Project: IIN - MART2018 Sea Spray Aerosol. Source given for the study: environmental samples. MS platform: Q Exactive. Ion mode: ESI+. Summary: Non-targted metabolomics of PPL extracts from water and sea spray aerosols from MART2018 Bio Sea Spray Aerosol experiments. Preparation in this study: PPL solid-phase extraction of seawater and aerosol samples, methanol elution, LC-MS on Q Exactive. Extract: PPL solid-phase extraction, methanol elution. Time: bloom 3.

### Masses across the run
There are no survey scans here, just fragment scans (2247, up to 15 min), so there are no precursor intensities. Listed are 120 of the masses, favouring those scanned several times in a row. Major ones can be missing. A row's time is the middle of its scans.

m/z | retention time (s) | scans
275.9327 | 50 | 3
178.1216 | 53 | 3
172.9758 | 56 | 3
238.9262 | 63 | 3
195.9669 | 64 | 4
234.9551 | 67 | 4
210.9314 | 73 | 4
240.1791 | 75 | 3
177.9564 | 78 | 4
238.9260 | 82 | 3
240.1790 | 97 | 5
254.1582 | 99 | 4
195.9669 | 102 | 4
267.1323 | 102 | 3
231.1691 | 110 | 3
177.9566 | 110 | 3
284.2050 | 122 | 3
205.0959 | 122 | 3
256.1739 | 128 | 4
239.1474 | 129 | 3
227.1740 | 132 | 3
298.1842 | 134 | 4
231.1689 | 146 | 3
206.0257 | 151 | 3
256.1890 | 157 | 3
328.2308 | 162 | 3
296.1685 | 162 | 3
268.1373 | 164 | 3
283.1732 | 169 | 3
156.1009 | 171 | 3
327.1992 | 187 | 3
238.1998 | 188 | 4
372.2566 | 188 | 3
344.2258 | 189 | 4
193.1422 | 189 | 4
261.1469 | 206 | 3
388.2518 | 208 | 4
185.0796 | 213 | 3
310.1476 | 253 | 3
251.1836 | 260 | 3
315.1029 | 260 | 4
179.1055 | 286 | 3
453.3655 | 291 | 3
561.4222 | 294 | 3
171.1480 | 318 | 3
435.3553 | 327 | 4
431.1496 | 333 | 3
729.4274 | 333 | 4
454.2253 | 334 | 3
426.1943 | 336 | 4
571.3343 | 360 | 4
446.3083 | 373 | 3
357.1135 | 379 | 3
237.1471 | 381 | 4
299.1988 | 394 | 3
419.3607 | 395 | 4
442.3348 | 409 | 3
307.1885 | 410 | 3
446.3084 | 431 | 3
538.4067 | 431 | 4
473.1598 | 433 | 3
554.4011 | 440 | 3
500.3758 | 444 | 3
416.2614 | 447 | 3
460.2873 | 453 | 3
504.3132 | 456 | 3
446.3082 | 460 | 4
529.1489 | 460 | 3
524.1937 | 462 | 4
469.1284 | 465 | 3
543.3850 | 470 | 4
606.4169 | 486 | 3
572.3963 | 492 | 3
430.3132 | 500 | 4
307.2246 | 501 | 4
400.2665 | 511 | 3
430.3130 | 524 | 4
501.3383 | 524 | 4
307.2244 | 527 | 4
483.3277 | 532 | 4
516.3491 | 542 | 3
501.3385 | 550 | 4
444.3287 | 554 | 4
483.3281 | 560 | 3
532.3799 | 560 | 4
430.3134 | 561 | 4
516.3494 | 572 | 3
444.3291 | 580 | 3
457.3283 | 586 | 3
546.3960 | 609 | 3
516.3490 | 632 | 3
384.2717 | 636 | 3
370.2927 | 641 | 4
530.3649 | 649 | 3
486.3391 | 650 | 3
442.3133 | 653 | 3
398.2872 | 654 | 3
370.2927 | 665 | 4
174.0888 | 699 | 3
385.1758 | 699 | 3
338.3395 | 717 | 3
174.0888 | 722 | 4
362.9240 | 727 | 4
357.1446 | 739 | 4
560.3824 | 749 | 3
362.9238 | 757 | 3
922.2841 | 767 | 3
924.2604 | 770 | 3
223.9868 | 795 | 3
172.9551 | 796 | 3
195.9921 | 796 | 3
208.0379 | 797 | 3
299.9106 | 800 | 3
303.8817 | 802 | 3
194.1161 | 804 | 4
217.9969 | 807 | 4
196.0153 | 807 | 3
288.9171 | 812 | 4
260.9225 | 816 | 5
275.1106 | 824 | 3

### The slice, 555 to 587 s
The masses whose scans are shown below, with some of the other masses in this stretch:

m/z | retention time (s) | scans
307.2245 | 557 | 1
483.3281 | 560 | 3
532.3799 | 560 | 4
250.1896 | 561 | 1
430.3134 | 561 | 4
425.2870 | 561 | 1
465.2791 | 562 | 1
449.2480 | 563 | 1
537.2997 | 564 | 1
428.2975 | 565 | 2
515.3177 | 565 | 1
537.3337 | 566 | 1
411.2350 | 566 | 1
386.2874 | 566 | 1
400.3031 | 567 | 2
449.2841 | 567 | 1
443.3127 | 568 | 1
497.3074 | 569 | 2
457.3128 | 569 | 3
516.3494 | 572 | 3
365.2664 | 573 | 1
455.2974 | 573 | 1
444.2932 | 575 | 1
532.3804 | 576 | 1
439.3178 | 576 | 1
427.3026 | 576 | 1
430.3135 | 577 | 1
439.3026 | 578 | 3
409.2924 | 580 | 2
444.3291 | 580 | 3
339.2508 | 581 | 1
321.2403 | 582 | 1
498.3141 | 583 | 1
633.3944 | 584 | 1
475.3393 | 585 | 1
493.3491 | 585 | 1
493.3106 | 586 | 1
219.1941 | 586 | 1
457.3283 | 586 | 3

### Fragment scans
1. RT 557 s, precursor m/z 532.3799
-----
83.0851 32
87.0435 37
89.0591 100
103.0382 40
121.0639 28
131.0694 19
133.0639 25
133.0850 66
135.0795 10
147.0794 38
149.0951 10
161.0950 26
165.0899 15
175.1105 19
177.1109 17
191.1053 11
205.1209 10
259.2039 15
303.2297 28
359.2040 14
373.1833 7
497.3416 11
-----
C28H54NO8+; most likely C28H50O8 as [M+NH4]+. No structure assigned. Class: Phenol ethers.
Possible structures for C28H50O8 [M+NH4]+ (probability):
16% CC(C)(C)CC(C)(C)c1ccc(OCCOCCOCCOCCOCCOCCOCCO)cc1
84% other
Fragment ions:
m/z 83.0851 C6H11+
m/z 87.0435 C4H7O2+
m/z 103.0382 C4H7O3+
m/z 121.0639 C8H9O+
m/z 131.0694 C6H11O3+
m/z 133.0639 C9H9O+
m/z 135.0795 C9H11O+
m/z 147.0794 C10H11O+
m/z 149.0951 C10H13O+
m/z 161.0950 C11H13O+
m/z 165.0899 C10H13O2+
m/z 175.1105 C12H15O+
m/z 191.1053 C12H15O2+
m/z 205.1209 C13H17O2+
m/z 259.2039 C18H27O+
m/z 359.2040 C18H31O7+

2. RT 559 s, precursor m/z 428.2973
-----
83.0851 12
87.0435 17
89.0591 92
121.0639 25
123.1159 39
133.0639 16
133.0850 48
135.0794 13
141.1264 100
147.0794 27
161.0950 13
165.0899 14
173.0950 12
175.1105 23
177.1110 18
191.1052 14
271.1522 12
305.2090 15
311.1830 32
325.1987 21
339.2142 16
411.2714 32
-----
C23H42NO6+; most likely C23H38O6 as [M+NH4]+. No structure assigned.
Fragment ions:
m/z 83.0851 C6H11+
m/z 87.0435 C4H7O2+
m/z 121.0639 C8H9O+
m/z 123.1159 C9H15+
m/z 133.0639 C9H9O+
m/z 135.0794 C9H11O+
m/z 141.1264 C9H17O+
m/z 147.0794 C10H11O+
m/z 161.0950 C11H13O+
m/z 165.0899 C10H13O2+
m/z 173.0950 C12H13O+
m/z 175.1105 C12H15O+
m/z 191.1052 C12H15O2+
m/z 271.1522 C14H23O5+
m/z 311.1830 C17H27O5+
m/z 325.1987 C18H29O5+
m/z 339.2142 C19H31O5+ (C4H11NO lost)
m/z 411.2714 C23H39O6+ (NH3 lost)

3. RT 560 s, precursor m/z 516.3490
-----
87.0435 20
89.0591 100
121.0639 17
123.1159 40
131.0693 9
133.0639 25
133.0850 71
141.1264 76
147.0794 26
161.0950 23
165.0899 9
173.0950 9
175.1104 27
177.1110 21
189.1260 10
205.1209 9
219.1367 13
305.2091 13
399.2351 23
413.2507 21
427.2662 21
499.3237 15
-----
C27H50NO8+; most likely C27H46O8 as [M+NH4]+. No structure assigned.
Fragment ions:
m/z 87.0435 C4H7O2+
m/z 121.0639 C8H9O+
m/z 123.1159 C9H15+
m/z 131.0693 C6H11O3+
m/z 133.0639 C9H9O+
m/z 141.1264 C9H17O+
m/z 147.0794 C10H11O+
m/z 161.0950 C11H13O+
m/z 165.0899 C10H13O2+
m/z 173.0950 C12H13O+
m/z 175.1104 C12H15O+
m/z 189.1260 C13H17O+
m/z 205.1209 C13H17O2+
m/z 219.1367 C14H19O2+
m/z 399.2351 C21H35O7+
m/z 413.2507 C22H37O7+
m/z 427.2662 C23H39O7+ (C4H11NO lost)
m/z 499.3237 C27H47O8+ (NH3 lost)

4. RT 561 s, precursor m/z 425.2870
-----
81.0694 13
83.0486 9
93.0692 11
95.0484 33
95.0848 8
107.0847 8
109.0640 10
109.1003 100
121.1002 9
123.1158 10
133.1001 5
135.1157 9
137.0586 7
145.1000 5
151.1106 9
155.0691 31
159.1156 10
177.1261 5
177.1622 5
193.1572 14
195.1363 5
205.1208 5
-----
The ion is C24H41O6+.
Fragment ions:
m/z 81.0694 C6H9+
m/z 83.0486 C5H7O+
m/z 93.0692 C7H9+
m/z 95.0484 C6H7O+
m/z 95.0848 C7H11+
m/z 107.0847 C8H11+
m/z 109.0640 C7H9O+
m/z 109.1003 C8H13+
m/z 121.1002 C9H13+
m/z 123.1158 C9H15+
m/z 133.1001 C10H13+
m/z 135.1157 C10H15+
m/z 137.0586 C8H9O2+
m/z 145.1000 C11H13+
m/z 151.1106 C10H15O+
m/z 155.0691 C8H11O3+
m/z 159.1156 C12H15+
m/z 177.1261 C12H17O+
m/z 177.1622 C13H21+
m/z 193.1572 C13H21O+
m/z 195.1363 C12H19O2+
m/z 205.1208 C13H17O2+

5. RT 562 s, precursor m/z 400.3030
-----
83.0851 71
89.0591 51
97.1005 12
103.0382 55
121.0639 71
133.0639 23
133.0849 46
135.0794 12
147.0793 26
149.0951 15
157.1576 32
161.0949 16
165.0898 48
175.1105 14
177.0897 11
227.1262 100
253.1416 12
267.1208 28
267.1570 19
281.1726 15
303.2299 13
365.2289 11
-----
Tentatively CCCCCC(C)(C)c1ccc(OCCOCCOCCOCCO)cc1 or a related isomer (C22H38O5, [M+NH4]+).
Fragment ions:
m/z 83.0851 C6H11+
m/z 97.1005 C7H13+
m/z 103.0382 C4H7O3+
m/z 121.0639 C8H9O+
m/z 133.0639 C9H9O+
m/z 135.0794 C9H11O+
m/z 147.0793 C10H11O+
m/z 149.0951 C10H13O+
m/z 157.1576 C10H21O+
m/z 161.0949 C11H13O+
m/z 165.0898 C10H13O2+
m/z 175.1105 C12H15O+
m/z 177.0897 C11H13O2+
m/z 227.1262 C12H19O4+
m/z 303.2299 C20H31O2+

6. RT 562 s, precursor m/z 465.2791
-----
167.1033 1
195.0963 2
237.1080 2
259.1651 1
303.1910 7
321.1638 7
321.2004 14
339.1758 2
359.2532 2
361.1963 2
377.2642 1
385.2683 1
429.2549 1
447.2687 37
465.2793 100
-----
C24H42NaO7+; most likely C24H42O7 as [M+Na]+. No structure assigned.
Fragment ions:
m/z 237.1080 C11H18NaO4+
m/z 303.1910 C17H28NaO3+
m/z 321.2004 C17H30NaO4+
m/z 339.1758 C16H28NaO6+
m/z 359.2532 C21H36NaO3+
m/z 361.1963 C19H30NaO5+
m/z 447.2687 C24H40NaO6+ (H2O lost)
m/z 465.2793 precursor

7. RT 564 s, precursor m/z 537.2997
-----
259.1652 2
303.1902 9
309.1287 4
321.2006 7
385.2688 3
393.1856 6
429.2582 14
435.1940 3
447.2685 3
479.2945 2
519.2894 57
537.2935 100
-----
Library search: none. Formula candidates: C27H46NaO9+, score 0.77. If right, neutral C27H46O9, [M+Na]+. Under C27H46NaO9+: fragments: 519.2894 C27H44NaO8+, 447.2685 C24H40NaO6+, 429.2582 C24H38NaO5+, 393.1856 C19H30NaO7+, 385.2688 C23H38NaO3+, 321.2006 C17H30NaO4+, 309.1287 C14H22NaO6+, 303.1902 C17H28NaO3+. Neutral losses: H2O to 519.2894.

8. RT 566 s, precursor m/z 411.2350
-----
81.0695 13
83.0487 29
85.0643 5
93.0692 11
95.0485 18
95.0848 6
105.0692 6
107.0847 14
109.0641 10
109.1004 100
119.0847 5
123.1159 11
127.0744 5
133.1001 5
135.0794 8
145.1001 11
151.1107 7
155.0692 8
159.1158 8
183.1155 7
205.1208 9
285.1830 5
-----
The ion is C22H35O7+.
Fragment ions:
m/z 81.0695 C6H9+
m/z 83.0487 C5H7O+
m/z 85.0643 C5H9O+
m/z 93.0692 C7H9+
m/z 95.0485 C6H7O+
m/z 95.0848 C7H11+
m/z 105.0692 C8H9+
m/z 107.0847 C8H11+
m/z 109.0641 C7H9O+
m/z 109.1004 C8H13+
m/z 119.0847 C9H11+
m/z 123.1159 C9H15+
m/z 127.0744 C7H11O2+
m/z 133.1001 C10H13+
m/z 135.0794 C9H11O+
m/z 145.1001 C11H13+
m/z 151.1107 C10H15O+
m/z 155.0692 C8H11O3+
m/z 159.1158 C12H15+
m/z 183.1155 C14H15+
m/z 205.1208 C13H17O2+
m/z 285.1830 C19H25O2+

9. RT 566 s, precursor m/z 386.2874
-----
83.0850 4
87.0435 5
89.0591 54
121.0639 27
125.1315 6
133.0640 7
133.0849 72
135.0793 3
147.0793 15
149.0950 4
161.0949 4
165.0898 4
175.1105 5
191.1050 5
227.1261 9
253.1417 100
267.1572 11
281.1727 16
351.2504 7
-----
C21H40NO5+; most likely C21H36O5 as [M+NH4]+. No structure assigned.
Fragment ions:
m/z 87.0435 C4H7O2+
m/z 121.0639 C8H9O+
m/z 125.1315 C9H17+
m/z 133.0640 C9H9O+
m/z 147.0793 C10H11O+
m/z 161.0949 C11H13O+
m/z 165.0898 C10H13O2+
m/z 175.1105 C12H15O+
m/z 191.1050 C12H15O2+
m/z 227.1261 C12H19O4+
m/z 351.2504 C21H35O4+ (H2O + NH3 lost)

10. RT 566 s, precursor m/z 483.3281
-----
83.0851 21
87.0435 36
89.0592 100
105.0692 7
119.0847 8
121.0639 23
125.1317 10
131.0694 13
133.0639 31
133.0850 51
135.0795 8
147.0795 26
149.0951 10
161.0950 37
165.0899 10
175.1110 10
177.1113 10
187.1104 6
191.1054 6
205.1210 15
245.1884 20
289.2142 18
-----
Best ion formula, uncertain: C27H47O7+. This ion alone may not settle the call.
Fragment ions:
m/z 83.0851 C6H11+
m/z 87.0435 C4H7O2+
m/z 105.0692 C8H9+
m/z 119.0847 C9H11+
m/z 121.0639 C8H9O+
m/z 125.1317 C9H17+
m/z 131.0694 C6H11O3+
m/z 133.0639 C9H9O+
m/z 135.0795 C9H11O+
m/z 147.0795 C10H11O+
m/z 149.0951 C10H13O+
m/z 161.0950 C11H13O+
m/z 165.0899 C10H13O2+
m/z 175.1110 C12H15O+
m/z 187.1104 C13H15O+
m/z 191.1054 C12H15O2+
m/z 205.1210 C13H17O2+
m/z 245.1884 C17H25O+
m/z 289.2142 C19H29O2+

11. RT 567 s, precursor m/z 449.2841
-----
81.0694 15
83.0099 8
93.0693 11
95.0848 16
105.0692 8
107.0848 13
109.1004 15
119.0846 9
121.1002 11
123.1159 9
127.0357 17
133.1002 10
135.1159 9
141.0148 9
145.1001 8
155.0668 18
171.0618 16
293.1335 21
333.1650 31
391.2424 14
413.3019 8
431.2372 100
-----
Best ion formula, uncertain: C24H42NaO6+.
Fragment ions:
m/z 81.0694 C6H9+
m/z 83.0099 C2H4NaO2+
m/z 93.0693 C7H9+
m/z 95.0848 C7H11+
m/z 105.0692 C8H9+
m/z 107.0848 C8H11+
m/z 109.1004 C8H13+
m/z 119.0846 C9H11+
m/z 121.1002 C9H13+
m/z 123.1159 C9H15+
m/z 127.0357 C4H8NaO3+
m/z 133.1002 C10H13+
m/z 135.1159 C10H15+
m/z 141.0148 C4H6NaO4+
m/z 145.1001 C11H13+
m/z 155.0668 C6H12NaO3+
m/z 171.0618 C6H12NaO4+
m/z 293.1335 C14H22NaO5+
m/z 333.1650 C17H26NaO5+
m/z 391.2424 C21H36NaO5+ (C3H6O lost)

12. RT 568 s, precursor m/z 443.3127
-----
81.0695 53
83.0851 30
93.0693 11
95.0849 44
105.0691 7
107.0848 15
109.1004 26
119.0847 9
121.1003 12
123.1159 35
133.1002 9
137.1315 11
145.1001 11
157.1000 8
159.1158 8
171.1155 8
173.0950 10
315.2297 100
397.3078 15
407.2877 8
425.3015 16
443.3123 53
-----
The ion is C28H43O4+.
Fragment ions:
m/z 81.0695 C6H9+
m/z 83.0851 C6H11+
m/z 93.0693 C7H9+
m/z 95.0849 C7H11+
m/z 105.0691 C8H9+
m/z 107.0848 C8H11+
m/z 109.1004 C8H13+
m/z 119.0847 C9H11+
m/z 121.1003 C9H13+
m/z 123.1159 C9H15+
m/z 133.1002 C10H13+
m/z 137.1315 C10H17+
m/z 145.1001 C11H13+
m/z 157.1000 C12H13+
m/z 159.1158 C12H15+
m/z 171.1155 C13H15+
m/z 173.0950 C12H13O+
m/z 315.2297 C21H31O2+
m/z 397.3078 C27H41O2+ (CH2O2 lost)
m/z 425.3015 C28H41O3+ (H2O lost)
m/z 443.3123 precursor

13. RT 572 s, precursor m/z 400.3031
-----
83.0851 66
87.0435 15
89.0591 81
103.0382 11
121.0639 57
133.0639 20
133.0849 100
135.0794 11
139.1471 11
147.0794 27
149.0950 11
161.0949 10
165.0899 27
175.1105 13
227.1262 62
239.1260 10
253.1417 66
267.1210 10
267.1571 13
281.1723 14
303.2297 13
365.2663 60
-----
Tentatively CCCCCC(C)(C)c1ccc(OCCOCCOCCOCCO)cc1 or a related isomer (C22H38O5, [M+NH4]+).
Fragment ions:
m/z 83.0851 C6H11+
m/z 87.0435 C4H7O2+
m/z 103.0382 C4H7O3+
m/z 121.0639 C8H9O+
m/z 133.0639 C9H9O+
m/z 135.0794 C9H11O+
m/z 139.1471 C10H19+
m/z 147.0794 C10H11O+
m/z 149.0950 C10H13O+
m/z 161.0949 C11H13O+
m/z 165.0899 C10H13O2+
m/z 175.1105 C12H15O+
m/z 227.1262 C12H19O4+
m/z 303.2297 C20H31O2+
m/z 365.2663 C22H37O4+ (H2O + NH3 lost)

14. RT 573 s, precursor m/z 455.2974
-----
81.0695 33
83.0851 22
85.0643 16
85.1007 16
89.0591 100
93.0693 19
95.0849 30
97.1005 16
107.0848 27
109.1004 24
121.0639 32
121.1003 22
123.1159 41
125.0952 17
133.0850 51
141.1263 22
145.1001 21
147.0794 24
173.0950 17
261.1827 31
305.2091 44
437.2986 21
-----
C25H43O7+; most likely C25H42O7 as [M+H]+. No structure assigned.
Fragment ions:
m/z 81.0695 C6H9+
m/z 83.0851 C6H11+
m/z 85.0643 C5H9O+
m/z 85.1007 C6H13+
m/z 93.0693 C7H9+
m/z 95.0849 C7H11+
m/z 97.1005 C7H13+
m/z 107.0848 C8H11+
m/z 109.1004 C8H13+
m/z 121.0639 C8H9O+
m/z 121.1003 C9H13+
m/z 123.1159 C9H15+
m/z 125.0952 C8H13O+
m/z 141.1263 C9H17O+
m/z 145.1001 C11H13+
m/z 147.0794 C10H11O+
m/z 173.0950 C12H13O+
m/z 261.1827 C17H25O2+
m/z 305.2091 C19H29O3+

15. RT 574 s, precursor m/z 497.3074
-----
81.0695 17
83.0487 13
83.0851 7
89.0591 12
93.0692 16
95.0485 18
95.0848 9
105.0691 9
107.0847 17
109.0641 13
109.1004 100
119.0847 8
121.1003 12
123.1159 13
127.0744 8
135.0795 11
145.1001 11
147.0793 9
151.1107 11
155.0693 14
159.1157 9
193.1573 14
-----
C27H45O8+; most likely C27H44O8 as [M+H]+. No structure assigned.
Fragment ions:
m/z 81.0695 C6H9+
m/z 83.0487 C5H7O+
m/z 83.0851 C6H11+
m/z 93.0692 C7H9+
m/z 95.0485 C6H7O+
m/z 95.0848 C7H11+
m/z 105.0691 C8H9+
m/z 107.0847 C8H11+
m/z 109.0641 C7H9O+
m/z 109.1004 C8H13+
m/z 119.0847 C9H11+
m/z 121.1003 C9H13+
m/z 123.1159 C9H15+
m/z 127.0744 C7H11O2+
m/z 135.0795 C9H11O+
m/z 145.1001 C11H13+
m/z 147.0793 C10H11O+
m/z 151.1107 C10H15O+
m/z 155.0693 C8H11O3+
m/z 159.1157 C12H15+
m/z 193.1573 C13H21O+

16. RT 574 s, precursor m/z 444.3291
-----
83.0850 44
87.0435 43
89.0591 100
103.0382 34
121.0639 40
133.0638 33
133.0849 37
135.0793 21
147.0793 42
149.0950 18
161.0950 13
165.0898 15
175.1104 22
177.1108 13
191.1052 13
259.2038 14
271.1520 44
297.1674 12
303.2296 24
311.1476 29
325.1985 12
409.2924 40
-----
Tentatively CCCCCCCCc1ccc(OCCOCCOCCOCCOCCO)cc1 or a related isomer (C24H42O6, [M+NH4]+). Class: Phenol ethers.
Fragment ions:
m/z 83.0850 C6H11+
m/z 87.0435 C4H7O2+
m/z 103.0382 C4H7O3+
m/z 121.0639 C8H9O+
m/z 133.0638 C9H9O+
m/z 135.0793 C9H11O+
m/z 147.0793 C10H11O+
m/z 149.0950 C10H13O+
m/z 161.0950 C11H13O+
m/z 165.0898 C10H13O2+
m/z 175.1104 C12H15O+
m/z 191.1052 C12H15O2+
m/z 271.1520 C14H23O5+
m/z 409.2924 C24H41O5+ (H2O + NH3 lost)

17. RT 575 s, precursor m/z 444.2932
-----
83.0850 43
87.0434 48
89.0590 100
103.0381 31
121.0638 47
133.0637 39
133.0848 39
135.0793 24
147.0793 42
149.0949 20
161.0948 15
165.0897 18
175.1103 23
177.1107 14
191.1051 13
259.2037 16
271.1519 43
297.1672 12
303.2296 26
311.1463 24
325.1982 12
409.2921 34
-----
C23H42NO7+; most likely C23H38O7 as [M+NH4]+. No structure assigned.
Fragment ions:
m/z 83.0850 C6H11+
m/z 87.0434 C4H7O2+
m/z 89.0590 C4H9O2+
m/z 103.0381 C4H7O3+
m/z 121.0638 C8H9O+
m/z 133.0637 C9H9O+
m/z 133.0848 C6H13O3+
m/z 135.0793 C9H11O+
m/z 147.0793 C10H11O+
m/z 149.0949 C10H13O+
m/z 161.0948 C11H13O+
m/z 165.0897 C10H13O2+
m/z 175.1103 C12H15O+
m/z 177.1107 C8H17O4+
m/z 191.1051 C12H15O2+
m/z 271.1519 C14H23O5+
m/z 297.1672 C16H25O5+
m/z 303.2296 C20H31O2+
m/z 325.1982 C18H29O5+

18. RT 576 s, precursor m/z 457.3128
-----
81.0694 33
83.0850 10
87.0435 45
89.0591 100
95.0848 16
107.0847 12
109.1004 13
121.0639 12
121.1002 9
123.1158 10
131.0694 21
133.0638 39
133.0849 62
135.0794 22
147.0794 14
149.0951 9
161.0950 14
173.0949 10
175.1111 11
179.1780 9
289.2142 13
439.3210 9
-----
C25H45O7+; most likely C25H44O7 as [M+H]+. No structure assigned.
Fragment ions:
m/z 81.0694 C6H9+
m/z 83.0850 C6H11+
m/z 87.0435 C4H7O2+
m/z 95.0848 C7H11+
m/z 107.0847 C8H11+
m/z 109.1004 C8H13+
m/z 121.0639 C8H9O+
m/z 121.1002 C9H13+
m/z 123.1158 C9H15+
m/z 131.0694 C6H11O3+
m/z 133.0638 C9H9O+
m/z 135.0794 C9H11O+
m/z 147.0794 C10H11O+
m/z 149.0951 C10H13O+
m/z 161.0950 C11H13O+
m/z 173.0949 C12H13O+
m/z 175.1111 C12H15O+
m/z 179.1780 C13H23+

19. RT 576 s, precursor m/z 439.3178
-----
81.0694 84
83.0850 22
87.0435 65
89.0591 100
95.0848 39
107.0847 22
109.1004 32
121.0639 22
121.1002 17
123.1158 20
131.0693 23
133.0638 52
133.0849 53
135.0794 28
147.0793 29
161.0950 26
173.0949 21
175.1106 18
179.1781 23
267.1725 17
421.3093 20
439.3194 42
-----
The ion is C29H43O3+.
Fragment ions:
m/z 81.0694 C6H9+
m/z 83.0850 C6H11+
m/z 87.0435 C4H7O2+
m/z 95.0848 C7H11+
m/z 107.0847 C8H11+
m/z 109.1004 C8H13+
m/z 121.0639 C8H9O+
m/z 121.1002 C9H13+
m/z 123.1158 C9H15+
m/z 131.0693 C6H11O3+
m/z 133.0638 C9H9O+
m/z 135.0794 C9H11O+
m/z 147.0793 C10H11O+
m/z 161.0950 C11H13O+
m/z 173.0949 C12H13O+
m/z 175.1106 C12H15O+
m/z 179.1781 C13H23+
m/z 267.1725 C19H23O+
m/z 439.3194 precursor

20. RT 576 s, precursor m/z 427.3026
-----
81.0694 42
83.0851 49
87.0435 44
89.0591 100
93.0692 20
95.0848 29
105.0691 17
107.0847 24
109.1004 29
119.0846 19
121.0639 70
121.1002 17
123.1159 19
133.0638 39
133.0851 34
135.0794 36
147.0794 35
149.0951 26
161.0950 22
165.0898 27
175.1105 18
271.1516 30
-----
Appears at about the same time as scan 16, and together they fit one molecule, C24H42O6, as [M+NH4]+ there and [M+H]+ here. That would make the ion C24H43O6+.
Fragment ions:
m/z 81.0694 C6H9+
m/z 83.0851 C6H11+
m/z 87.0435 C4H7O2+
m/z 93.0692 C7H9+
m/z 95.0848 C7H11+
m/z 105.0691 C8H9+
m/z 107.0847 C8H11+
m/z 109.1004 C8H13+
m/z 119.0846 C9H11+
m/z 121.0639 C8H9O+
m/z 121.1002 C9H13+
m/z 123.1159 C9H15+
m/z 133.0638 C9H9O+
m/z 135.0794 C9H11O+
m/z 147.0794 C10H11O+
m/z 149.0951 C10H13O+
m/z 161.0950 C11H13O+
m/z 165.0898 C10H13O2+
m/z 175.1105 C12H15O+
m/z 271.1516 C14H23O5+

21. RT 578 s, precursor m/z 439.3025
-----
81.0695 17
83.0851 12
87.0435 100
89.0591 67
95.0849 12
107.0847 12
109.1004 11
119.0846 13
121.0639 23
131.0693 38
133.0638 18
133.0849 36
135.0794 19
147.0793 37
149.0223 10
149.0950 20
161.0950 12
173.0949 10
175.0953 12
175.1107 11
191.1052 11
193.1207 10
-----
The ion is C25H43O6+. This scan alone may not settle the call.
Fragment ions:
m/z 81.0695 C6H9+
m/z 83.0851 C6H11+
m/z 87.0435 C4H7O2+
m/z 95.0849 C7H11+
m/z 107.0847 C8H11+
m/z 109.1004 C8H13+
m/z 119.0846 C9H11+
m/z 121.0639 C8H9O+
m/z 131.0693 C6H11O3+
m/z 133.0638 C9H9O+
m/z 135.0794 C9H11O+
m/z 147.0793 C10H11O+
m/z 149.0223 C8H5O3+
m/z 149.0950 C10H13O+
m/z 161.0950 C11H13O+
m/z 173.0949 C12H13O+
m/z 175.0953 C8H15O4+
m/z 175.1107 C12H15O+
m/z 191.1052 C12H15O2+
m/z 193.1207 C12H17O2+

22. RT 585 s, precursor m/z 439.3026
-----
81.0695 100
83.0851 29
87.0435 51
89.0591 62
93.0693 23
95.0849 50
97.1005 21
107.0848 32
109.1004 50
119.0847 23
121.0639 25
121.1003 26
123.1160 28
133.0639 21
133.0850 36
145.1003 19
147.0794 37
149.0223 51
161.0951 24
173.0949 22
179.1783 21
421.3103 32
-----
C25H43O6+; most likely C25H42O6 as [M+H]+. No structure assigned. This scan alone may not settle the call.
Fragment ions:
m/z 81.0695 C6H9+
m/z 83.0851 C6H11+
m/z 87.0435 C4H7O2+
m/z 93.0693 C7H9+
m/z 95.0849 C7H11+
m/z 97.1005 C7H13+
m/z 107.0848 C8H11+
m/z 109.1004 C8H13+
m/z 119.0847 C9H11+
m/z 121.0639 C8H9O+
m/z 121.1003 C9H13+
m/z 123.1160 C9H15+
m/z 133.0639 C9H9O+
m/z 145.1003 C11H13+
m/z 147.0794 C10H11O+
m/z 149.0223 C8H5O3+
m/z 161.0951 C11H13O+
m/z 173.0949 C12H13O+
m/z 179.1783 C13H23+

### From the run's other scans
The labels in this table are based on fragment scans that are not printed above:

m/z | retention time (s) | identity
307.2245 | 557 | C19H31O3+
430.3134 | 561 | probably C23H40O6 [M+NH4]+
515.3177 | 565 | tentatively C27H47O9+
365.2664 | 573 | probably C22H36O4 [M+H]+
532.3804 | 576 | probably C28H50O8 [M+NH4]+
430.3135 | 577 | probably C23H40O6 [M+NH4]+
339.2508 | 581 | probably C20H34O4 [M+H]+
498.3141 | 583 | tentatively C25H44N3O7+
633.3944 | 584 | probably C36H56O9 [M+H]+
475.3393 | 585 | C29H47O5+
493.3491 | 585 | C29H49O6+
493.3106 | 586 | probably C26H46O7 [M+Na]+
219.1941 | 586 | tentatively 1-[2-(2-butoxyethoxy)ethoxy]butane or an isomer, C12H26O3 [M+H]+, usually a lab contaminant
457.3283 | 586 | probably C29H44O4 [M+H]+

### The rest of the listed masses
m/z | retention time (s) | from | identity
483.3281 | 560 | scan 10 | tentatively C27H47O7+
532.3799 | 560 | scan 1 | probably C28H50O8 [M+NH4]+
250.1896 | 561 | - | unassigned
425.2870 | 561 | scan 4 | C24H41O6+
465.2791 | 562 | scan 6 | probably C24H42O7 [M+Na]+
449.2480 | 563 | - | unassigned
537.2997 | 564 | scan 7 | unassigned
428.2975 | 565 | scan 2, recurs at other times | probably C23H38O6 [M+NH4]+ (perhaps background, or a peak's tail)
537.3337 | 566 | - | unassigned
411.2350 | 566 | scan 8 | C22H35O7+
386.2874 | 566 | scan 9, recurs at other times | probably C21H36O5 [M+NH4]+ (perhaps background, or a peak's tail)
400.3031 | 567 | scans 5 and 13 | tentatively CCCCCC(C)(C)c1ccc(OCCOCCOCCOCCO)cc1 or an isomer, C22H38O5 [M+NH4]+, usually a lab contaminant
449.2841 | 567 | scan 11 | tentatively C24H42NaO6+
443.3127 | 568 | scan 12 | C28H43O4+
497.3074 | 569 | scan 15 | probably C27H44O8 [M+H]+
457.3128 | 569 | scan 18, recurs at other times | probably C25H44O7 [M+H]+ (perhaps background, or a peak's tail)
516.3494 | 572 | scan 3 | probably C27H46O8 [M+NH4]+
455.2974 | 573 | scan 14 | probably C25H42O7 [M+H]+
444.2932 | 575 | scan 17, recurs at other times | probably C23H38O7 [M+NH4]+ (perhaps background, or a peak's tail)
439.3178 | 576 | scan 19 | C29H43O3+
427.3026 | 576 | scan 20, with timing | probably [M+H]+ of the molecule that gives 444.3291 (tentatively CCCCCCCCc1ccc(OCCOCCOCCOCCOCCO)cc1 or an isomer), usually a lab contaminant
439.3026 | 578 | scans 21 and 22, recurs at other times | probably C25H42O6 [M+H]+ (perhaps background, or a peak's tail)
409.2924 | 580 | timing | probably [M+H-H2O]+ of the molecule that gives 444.3291 (tentatively CCCCCCCCc1ccc(OCCOCCOCCOCCOCCO)cc1 or an isomer), usually a lab contaminant
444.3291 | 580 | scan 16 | tentatively CCCCCCCCc1ccc(OCCOCCOCCOCCOCCO)cc1 or an isomer, C24H42O6 [M+NH4]+, usually a lab contaminant
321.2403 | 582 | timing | probably [M+H-H2O]+ of the molecule that gives 339.2508 (C20H34O4)

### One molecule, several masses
- At 580 s, 3 masses probably come from one molecule, tentatively CCCCCCCCc1ccc(OCCOCCOCCOCCOCCO)cc1 or an isomer (C24H42O6), usually a lab contaminant: 444.3291 [M+NH4]+, 427.3026 [M+H]+ and 409.2924 [M+H-H2O]+.
- At 581 s, 2 masses probably come from one molecule, C20H34O4: 339.2508 [M+H]+ and 321.2403 [M+H-H2O]+.